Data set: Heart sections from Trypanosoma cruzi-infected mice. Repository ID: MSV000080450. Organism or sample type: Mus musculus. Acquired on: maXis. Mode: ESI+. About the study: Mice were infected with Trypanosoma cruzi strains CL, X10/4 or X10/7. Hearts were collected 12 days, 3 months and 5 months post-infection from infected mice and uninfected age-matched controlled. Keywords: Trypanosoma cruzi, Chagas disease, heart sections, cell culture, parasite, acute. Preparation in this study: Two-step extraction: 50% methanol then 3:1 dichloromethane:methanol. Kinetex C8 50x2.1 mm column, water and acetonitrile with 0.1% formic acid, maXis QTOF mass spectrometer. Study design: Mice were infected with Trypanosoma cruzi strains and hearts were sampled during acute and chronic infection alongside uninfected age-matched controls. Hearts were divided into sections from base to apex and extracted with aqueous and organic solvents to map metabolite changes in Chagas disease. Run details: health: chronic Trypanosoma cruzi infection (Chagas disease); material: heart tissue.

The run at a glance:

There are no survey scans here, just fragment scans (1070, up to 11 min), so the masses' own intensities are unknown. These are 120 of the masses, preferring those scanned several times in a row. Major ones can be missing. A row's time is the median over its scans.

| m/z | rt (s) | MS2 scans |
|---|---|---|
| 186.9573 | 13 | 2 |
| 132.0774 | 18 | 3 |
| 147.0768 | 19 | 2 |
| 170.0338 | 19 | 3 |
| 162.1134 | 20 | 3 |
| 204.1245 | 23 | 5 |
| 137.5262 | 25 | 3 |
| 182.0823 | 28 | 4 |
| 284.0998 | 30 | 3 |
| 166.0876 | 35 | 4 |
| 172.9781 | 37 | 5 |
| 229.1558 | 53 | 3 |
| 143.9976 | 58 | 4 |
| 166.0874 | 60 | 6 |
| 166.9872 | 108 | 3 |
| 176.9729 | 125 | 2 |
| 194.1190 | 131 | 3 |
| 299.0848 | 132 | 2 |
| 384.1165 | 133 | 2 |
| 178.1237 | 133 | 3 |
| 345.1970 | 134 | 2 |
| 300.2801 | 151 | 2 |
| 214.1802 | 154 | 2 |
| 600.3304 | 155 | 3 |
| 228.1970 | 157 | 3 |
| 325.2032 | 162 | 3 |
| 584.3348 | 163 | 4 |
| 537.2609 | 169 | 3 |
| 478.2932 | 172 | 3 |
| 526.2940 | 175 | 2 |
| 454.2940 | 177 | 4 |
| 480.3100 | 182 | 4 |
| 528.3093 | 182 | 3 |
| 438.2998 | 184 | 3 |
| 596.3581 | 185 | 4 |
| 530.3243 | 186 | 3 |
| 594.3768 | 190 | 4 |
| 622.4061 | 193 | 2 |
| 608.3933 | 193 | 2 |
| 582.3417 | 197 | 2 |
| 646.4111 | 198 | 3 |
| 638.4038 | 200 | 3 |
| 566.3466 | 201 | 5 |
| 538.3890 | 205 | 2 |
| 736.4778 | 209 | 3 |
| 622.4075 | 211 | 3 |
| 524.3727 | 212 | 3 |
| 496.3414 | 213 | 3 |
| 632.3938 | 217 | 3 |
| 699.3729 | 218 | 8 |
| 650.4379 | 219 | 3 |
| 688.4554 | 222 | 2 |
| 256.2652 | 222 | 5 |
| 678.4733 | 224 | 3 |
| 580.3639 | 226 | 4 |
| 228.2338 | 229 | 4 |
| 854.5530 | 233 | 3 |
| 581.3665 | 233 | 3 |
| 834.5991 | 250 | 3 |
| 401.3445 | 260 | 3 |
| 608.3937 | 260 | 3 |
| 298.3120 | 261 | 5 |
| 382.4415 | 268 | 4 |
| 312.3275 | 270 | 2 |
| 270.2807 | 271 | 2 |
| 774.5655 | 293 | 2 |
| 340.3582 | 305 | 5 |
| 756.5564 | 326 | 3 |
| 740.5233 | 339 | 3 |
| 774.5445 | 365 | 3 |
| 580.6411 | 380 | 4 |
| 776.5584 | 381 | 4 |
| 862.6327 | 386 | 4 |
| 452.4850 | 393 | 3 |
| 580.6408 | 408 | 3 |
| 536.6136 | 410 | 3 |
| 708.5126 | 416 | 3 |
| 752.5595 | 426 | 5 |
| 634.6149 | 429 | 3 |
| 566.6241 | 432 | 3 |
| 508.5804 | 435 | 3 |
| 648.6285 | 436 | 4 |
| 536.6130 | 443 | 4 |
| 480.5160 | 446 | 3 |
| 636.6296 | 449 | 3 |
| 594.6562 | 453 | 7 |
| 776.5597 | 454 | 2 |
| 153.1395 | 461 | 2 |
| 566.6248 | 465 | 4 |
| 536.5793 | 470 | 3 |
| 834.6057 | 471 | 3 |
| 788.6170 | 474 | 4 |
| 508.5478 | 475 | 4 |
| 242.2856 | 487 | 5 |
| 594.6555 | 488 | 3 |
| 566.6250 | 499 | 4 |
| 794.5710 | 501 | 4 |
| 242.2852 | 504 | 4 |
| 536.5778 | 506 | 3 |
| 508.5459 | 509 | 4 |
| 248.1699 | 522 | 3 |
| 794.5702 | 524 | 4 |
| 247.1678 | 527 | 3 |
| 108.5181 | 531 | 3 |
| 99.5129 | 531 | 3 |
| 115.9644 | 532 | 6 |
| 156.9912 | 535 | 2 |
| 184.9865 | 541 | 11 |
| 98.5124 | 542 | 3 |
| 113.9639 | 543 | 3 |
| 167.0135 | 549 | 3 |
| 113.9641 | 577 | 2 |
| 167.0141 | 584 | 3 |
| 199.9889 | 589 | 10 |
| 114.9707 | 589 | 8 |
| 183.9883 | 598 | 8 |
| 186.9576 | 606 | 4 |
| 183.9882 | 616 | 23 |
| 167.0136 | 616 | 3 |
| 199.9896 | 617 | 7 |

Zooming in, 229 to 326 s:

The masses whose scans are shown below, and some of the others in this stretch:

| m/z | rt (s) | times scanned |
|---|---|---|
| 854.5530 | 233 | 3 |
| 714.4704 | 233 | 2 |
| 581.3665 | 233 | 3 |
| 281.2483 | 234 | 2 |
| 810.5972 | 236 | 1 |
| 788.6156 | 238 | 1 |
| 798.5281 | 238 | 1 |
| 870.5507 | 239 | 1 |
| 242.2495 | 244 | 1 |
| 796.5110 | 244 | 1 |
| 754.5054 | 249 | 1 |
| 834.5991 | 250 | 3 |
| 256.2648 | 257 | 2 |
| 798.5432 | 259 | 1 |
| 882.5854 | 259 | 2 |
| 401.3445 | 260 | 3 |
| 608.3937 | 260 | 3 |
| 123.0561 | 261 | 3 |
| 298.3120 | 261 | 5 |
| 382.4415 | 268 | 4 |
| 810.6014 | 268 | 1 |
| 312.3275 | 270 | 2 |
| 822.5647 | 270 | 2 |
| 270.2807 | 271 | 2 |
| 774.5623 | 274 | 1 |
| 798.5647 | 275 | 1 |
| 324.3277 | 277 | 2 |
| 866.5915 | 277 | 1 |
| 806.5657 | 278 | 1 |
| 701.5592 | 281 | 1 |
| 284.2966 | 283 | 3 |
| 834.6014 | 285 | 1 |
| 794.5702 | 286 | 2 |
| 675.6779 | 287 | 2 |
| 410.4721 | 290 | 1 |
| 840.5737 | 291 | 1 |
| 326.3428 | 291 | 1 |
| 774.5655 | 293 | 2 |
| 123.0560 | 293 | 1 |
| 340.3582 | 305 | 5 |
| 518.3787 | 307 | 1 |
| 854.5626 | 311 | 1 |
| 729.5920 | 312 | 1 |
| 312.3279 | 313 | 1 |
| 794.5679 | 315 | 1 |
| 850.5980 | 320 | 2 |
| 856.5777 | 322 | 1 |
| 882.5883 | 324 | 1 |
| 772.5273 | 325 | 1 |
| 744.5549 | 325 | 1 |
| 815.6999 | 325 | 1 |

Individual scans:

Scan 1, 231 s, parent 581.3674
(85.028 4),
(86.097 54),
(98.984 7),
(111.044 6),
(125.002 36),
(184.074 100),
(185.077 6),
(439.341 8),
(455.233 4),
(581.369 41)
A weak lead: PC 20:1;O, C28H54NO9P, [M+H]+. What was isolated is the M+1 isotope of that ion.

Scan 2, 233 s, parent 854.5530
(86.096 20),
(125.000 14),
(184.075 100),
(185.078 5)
A weak lead: PC 38:6;O3, C46H80NO11P, [M+H]+.
Peaks:
86.096: C5H12N+

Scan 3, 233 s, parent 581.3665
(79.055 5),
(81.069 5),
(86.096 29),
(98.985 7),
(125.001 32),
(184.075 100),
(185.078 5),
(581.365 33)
A weak lead: PC 20:1;O, C28H54NO9P, [M+H]+. What was isolated is the M+1 isotope of that ion.

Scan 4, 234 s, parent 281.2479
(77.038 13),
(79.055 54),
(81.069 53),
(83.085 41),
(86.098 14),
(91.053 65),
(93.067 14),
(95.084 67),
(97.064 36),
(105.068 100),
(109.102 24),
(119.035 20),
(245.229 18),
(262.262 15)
Precursor loses 2 H2O to 245.229. Low-mass fragments fit 83.085 C6H11+.

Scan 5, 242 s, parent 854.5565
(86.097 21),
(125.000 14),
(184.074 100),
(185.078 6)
A weak lead: PC 38:6;O3, C46H80NO11P, [M+H]+.
Peaks:
86.097: C5H12N+

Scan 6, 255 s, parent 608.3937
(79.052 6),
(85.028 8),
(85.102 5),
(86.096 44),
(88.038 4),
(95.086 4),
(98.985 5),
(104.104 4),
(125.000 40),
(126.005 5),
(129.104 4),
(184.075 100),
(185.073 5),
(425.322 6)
A weak lead: PC 22:1;O, C30H58NO9P, [M+H]+.
Peaks:
98.985: H4O4P+
95.086: C7H11+
88.038: C3H6NO2+
86.096: C5H12N+
85.102: C6H13+
85.028: C4H5O2+

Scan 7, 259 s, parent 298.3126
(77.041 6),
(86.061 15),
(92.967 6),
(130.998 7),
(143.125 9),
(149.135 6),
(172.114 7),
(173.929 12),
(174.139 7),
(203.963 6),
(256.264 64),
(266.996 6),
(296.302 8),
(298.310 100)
Ion C19H40NO+, likely [M+H]+ of C19H39NO; structure open. This scan alone may not settle the call.
Peaks:
298.310: C19H40NO+ (precursor)
256.264: C16H34NO+ (C3H6 lost)
86.061: C4H8NO+

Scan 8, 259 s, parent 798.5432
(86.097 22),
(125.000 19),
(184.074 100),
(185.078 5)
Ion formula C45H78NNaO7P+; adduct and structure open. This ion alone may not settle the call.
Peaks:
86.097: C5H12N+

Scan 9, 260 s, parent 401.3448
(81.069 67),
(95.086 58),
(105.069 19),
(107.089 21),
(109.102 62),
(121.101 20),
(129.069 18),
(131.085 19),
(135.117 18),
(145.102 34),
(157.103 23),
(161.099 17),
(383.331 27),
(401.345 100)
Low-mass fragments fit 95.086 C7H11+.

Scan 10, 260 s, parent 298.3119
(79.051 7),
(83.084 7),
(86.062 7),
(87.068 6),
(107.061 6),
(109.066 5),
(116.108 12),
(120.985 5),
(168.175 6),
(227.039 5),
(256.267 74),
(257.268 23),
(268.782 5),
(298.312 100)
Ion C19H40NO+, likely [M+H]+ of C19H39NO; structure open.
Peaks:
298.312: C19H40NO+ (precursor)
256.267: C16H34NO+ (C3H6 lost)
168.175: C11H22N+ (C8H18O lost)
116.108: C6H14NO+ (C13H26 lost)
83.084: C6H11+
Possible structures for C19H39NO [M+H]+ (probability):
15% Hexadecanoic acid propylamide, CCCCCCCCCCCCCCCC(=O)NCCC
9% Palmitoylisopropylamide, CCCCCCCCCCCCCCCC(=O)NC(C)C
76% other

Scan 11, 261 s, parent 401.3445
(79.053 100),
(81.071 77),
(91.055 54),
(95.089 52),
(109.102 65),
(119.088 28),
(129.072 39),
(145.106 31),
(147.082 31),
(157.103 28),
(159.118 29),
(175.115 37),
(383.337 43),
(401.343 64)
Ion formula probably C27H45O2+.
Peaks:
401.343: C27H45O2+ (precursor)
159.118: C12H15+
157.103: C12H13+
147.082: C10H11O+
129.072: C10H9+
119.088: C9H11+
109.102: C8H13+
91.055: C7H7+
81.071: C6H9+
79.053: C6H7+
Possible structures for C27H44O2 [M+H]+ (probability):
33% alfacalcidol, C=C1C(=CC=C2CCCC3(C)C2CCC3C(C)CCCC(C)C)CC(O)CC1O
7% 7-Oxocholesterol, CC(C)CCCC(C)C1CCC2C3C(=O)C=C4CC(O)CCC4(C)C3CCC12C
3% 25-epoxycholesterol, CC(CCC1OC1(C)C)C1CCC2C3CC=C4CC(O)CCC4(C)C3CCC12C
57% other

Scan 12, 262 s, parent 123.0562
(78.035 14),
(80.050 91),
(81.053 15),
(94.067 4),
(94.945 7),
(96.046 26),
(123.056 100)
[M+H]+ of C6H6N2O, probably Nicotinamide, NC(=O)c1cccnc1.
Peaks:
123.056: C6H7N2O+ (precursor)
96.046: C5H6NO+ (HCN lost)
80.050: C5H6N+ (HNCO lost)
78.035: C5H4N+ (CH3NO lost)
Possible structures for C6H6N2O [M+H]+ (probability):
89% Nicotinamide, NC(=O)c1cccnc1
11% other

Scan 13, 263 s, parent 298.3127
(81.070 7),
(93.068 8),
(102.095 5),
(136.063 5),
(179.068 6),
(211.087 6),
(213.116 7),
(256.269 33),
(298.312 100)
Ion formula C19H40NO+; adduct and structure open. This scan alone may not settle the call.

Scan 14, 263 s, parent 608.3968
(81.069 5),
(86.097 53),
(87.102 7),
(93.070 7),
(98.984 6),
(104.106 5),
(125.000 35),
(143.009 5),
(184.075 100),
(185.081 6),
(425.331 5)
A weak lead: PC 22:1;O, C30H58NO9P, [M+H]+.
Peaks:
185.081: C9H13O4+
143.009: C2H8O5P+
104.106: C5H14NO+
98.984: H4O4P+
93.070: C7H9+
86.097: C5H12N+
81.069: C6H9+

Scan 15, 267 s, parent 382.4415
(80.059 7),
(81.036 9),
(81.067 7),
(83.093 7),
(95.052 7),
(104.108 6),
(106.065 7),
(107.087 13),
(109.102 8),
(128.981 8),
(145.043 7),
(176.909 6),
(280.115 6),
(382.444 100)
Low-mass fragments fit 107.087 C8H11+, 104.108 C5H14NO+. Often a marker: 104.108 (choline); isomers are possible.

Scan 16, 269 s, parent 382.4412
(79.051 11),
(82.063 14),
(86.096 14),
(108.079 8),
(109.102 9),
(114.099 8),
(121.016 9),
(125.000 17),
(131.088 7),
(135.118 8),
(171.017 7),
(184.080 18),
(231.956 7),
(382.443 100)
Low-mass fragments fit 135.118 C10H15+, 109.102 C8H13+, 86.096 C5H12N+. Often a marker: 86.096 (leucine or isoleucine immonium); isomers are possible.

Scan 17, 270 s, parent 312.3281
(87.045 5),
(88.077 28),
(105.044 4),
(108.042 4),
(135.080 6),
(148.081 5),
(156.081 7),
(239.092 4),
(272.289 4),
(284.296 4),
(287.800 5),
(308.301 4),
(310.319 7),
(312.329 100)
Ion formula C20H42NO+; adduct and structure open. This scan alone may not settle the call.

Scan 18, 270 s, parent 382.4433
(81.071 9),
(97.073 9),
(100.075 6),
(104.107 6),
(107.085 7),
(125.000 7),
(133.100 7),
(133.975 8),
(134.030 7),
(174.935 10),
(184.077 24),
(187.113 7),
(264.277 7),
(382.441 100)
Low-mass fragments fit 104.107 C5H14NO+, 81.071 C6H9+. Often a marker: 104.107 (choline); isomers are possible.

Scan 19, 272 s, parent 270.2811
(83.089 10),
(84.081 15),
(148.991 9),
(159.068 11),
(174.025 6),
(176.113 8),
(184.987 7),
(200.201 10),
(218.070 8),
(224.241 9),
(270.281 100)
Ion formula probably C17H36NO+. This scan alone may not settle the call.

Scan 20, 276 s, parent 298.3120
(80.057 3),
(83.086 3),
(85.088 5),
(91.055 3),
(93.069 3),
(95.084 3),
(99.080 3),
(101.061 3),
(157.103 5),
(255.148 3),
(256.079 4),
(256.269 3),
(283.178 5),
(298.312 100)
Ion formula C19H40NO+; adduct and structure open. This scan alone may not settle the call.

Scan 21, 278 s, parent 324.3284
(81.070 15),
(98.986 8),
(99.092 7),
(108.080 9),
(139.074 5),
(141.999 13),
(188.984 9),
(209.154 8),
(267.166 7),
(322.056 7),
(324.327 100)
Ion formula probably C21H42NO+. This scan alone may not settle the call.

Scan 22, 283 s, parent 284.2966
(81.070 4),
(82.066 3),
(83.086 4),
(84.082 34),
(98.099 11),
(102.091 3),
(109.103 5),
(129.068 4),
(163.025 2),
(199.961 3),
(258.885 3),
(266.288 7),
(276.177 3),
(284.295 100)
Ion C18H38NO+, likely [M+H]+ of C18H37NO; structure open.
Peaks:
284.295: C18H38NO+ (precursor)
266.288: C18H36N+ (H2O lost)
109.103: C8H13+
102.091: C5H12NO+ (C13H26 lost)
84.082: C5H10N+
83.086: C6H11+
82.066: C5H8N+
81.070: C6H9+

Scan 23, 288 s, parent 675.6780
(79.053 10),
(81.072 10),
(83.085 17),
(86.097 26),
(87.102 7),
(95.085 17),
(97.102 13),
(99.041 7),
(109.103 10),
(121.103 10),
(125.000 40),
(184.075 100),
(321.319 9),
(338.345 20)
Low-mass fragments fit 121.103 C9H13+, 109.103 C8H13+, 97.102 C7H13+, 86.097 C5H12N+, 83.085 C6H11+.

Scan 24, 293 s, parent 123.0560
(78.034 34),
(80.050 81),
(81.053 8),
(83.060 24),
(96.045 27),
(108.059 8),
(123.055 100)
[M+H]+ of C6H6N2O, probably Nicotinamide, NC(=O)c1cccnc1.
Peaks:
123.055: C6H7N2O+ (precursor)
96.045: C5H6NO+ (HCN lost)
80.050: C5H6N+ (HNCO lost)
78.034: C5H4N+ (CH3NO lost)
Possible structures for C6H6N2O [M+H]+ (probability):
88% Nicotinamide, NC(=O)c1cccnc1
12% other

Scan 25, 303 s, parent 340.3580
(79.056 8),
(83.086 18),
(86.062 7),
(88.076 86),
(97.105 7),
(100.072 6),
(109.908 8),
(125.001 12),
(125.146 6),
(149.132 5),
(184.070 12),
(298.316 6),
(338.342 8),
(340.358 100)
Ion C22H46NO+, likely [M+H]+ of C22H45NO; structure open. This scan alone may not settle the call.
Peaks:
340.358: C22H46NO+ (precursor)
149.132: C11H17+
88.076: C4H10NO+
86.062: C4H8NO+
83.086: C6H11+
79.056: C6H7+
Possible structures for C22H45NO [M+H]+ (probability):
32% Docosanamide, CCCCCCCCCCCCCCCCCCCCCC(N)=O
68% other

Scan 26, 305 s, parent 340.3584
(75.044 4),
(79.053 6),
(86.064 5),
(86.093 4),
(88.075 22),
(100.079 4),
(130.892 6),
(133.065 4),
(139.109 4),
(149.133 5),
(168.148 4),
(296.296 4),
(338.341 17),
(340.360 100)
Ion formula probably C22H46NO+.

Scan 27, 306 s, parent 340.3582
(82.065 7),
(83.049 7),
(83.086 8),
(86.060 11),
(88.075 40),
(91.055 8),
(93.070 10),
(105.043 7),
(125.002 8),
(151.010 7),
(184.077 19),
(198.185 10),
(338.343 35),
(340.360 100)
Tentative formulas, best first: C22H46NO+, score 0.68. If right, neutral C22H45NO, [M+H]+. Under C22H46NO+: assigned product ions: 198.185 C12H24NO+, 93.070 C7H9+, 88.075 C4H10NO+, 86.060 C4H8NO+, 83.086 C6H11+, 83.049 C5H7O+, 82.065 C5H8N+.

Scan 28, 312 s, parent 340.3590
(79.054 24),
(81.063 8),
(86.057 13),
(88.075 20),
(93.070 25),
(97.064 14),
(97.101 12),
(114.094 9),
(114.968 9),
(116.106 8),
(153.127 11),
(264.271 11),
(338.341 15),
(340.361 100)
Ion formula C22H46NO+; adduct and structure open. This scan alone may not settle the call.

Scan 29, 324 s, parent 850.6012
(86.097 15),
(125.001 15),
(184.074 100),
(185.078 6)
Ion C48H85NO9P+, likely [M+H]+ of C48H84NO9P; structure open.
Peaks:
86.097: C5H12N+

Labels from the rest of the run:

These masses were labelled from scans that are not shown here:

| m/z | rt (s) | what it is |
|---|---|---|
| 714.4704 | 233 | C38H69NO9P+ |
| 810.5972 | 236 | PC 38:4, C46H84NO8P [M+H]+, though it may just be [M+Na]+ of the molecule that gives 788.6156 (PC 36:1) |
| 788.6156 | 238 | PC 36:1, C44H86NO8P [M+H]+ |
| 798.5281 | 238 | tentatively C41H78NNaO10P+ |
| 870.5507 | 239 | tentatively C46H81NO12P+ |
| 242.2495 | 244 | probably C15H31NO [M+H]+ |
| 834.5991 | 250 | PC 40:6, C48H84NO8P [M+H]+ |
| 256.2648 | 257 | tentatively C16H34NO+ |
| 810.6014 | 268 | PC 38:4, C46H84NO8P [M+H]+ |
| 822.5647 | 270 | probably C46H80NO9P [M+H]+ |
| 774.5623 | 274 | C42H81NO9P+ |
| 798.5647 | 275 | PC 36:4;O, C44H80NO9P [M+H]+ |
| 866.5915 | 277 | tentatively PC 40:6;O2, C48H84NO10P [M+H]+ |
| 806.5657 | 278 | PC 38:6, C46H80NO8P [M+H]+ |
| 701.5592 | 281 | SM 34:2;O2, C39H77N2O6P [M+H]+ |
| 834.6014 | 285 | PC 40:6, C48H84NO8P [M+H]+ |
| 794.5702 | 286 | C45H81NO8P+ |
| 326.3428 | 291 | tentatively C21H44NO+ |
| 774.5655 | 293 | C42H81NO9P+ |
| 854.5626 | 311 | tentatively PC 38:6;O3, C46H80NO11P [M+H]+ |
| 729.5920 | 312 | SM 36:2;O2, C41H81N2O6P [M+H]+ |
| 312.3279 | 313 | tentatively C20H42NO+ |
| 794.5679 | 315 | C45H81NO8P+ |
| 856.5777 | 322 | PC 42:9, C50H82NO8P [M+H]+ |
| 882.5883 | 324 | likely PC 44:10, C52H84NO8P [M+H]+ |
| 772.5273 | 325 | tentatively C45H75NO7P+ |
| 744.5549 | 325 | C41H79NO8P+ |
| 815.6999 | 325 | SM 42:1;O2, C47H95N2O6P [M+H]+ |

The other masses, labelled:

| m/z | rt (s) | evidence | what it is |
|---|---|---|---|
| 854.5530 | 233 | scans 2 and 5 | tentatively PC 38:6;O3, C46H80NO11P [M+H]+ |
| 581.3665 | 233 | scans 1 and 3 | perhaps an isotope peak of C28H55NO9P+ |
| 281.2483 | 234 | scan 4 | unassigned |
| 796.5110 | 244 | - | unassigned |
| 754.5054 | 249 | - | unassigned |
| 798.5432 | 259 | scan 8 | probably C45H78NNaO7P+ |
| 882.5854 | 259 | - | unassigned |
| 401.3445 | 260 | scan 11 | tentatively C27H45O2+ |
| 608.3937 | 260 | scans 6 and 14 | tentatively PC 22:1;O, C30H58NO9P [M+H]+ |
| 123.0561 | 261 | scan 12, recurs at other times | likely Nicotinamide, C6H6N2O [M+H]+ (perhaps background, or a peak's tail) |
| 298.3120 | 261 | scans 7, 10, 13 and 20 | probably C19H39NO [M+H]+ |
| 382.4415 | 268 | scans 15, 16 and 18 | unassigned |
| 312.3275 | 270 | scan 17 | probably C20H42NO+ |
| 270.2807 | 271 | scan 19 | tentatively C17H36NO+ |
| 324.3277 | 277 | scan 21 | tentatively C21H42NO+ |
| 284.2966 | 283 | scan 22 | probably C18H37NO [M+H]+ |
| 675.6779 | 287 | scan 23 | unassigned |
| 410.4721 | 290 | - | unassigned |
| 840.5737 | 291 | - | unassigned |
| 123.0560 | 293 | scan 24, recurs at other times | likely Nicotinamide, C6H6N2O [M+H]+ (perhaps background, or a peak's tail) |
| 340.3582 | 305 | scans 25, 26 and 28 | probably C22H45NO [M+H]+ |
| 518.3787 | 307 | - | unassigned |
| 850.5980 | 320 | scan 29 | probably C48H84NO9P [M+H]+ |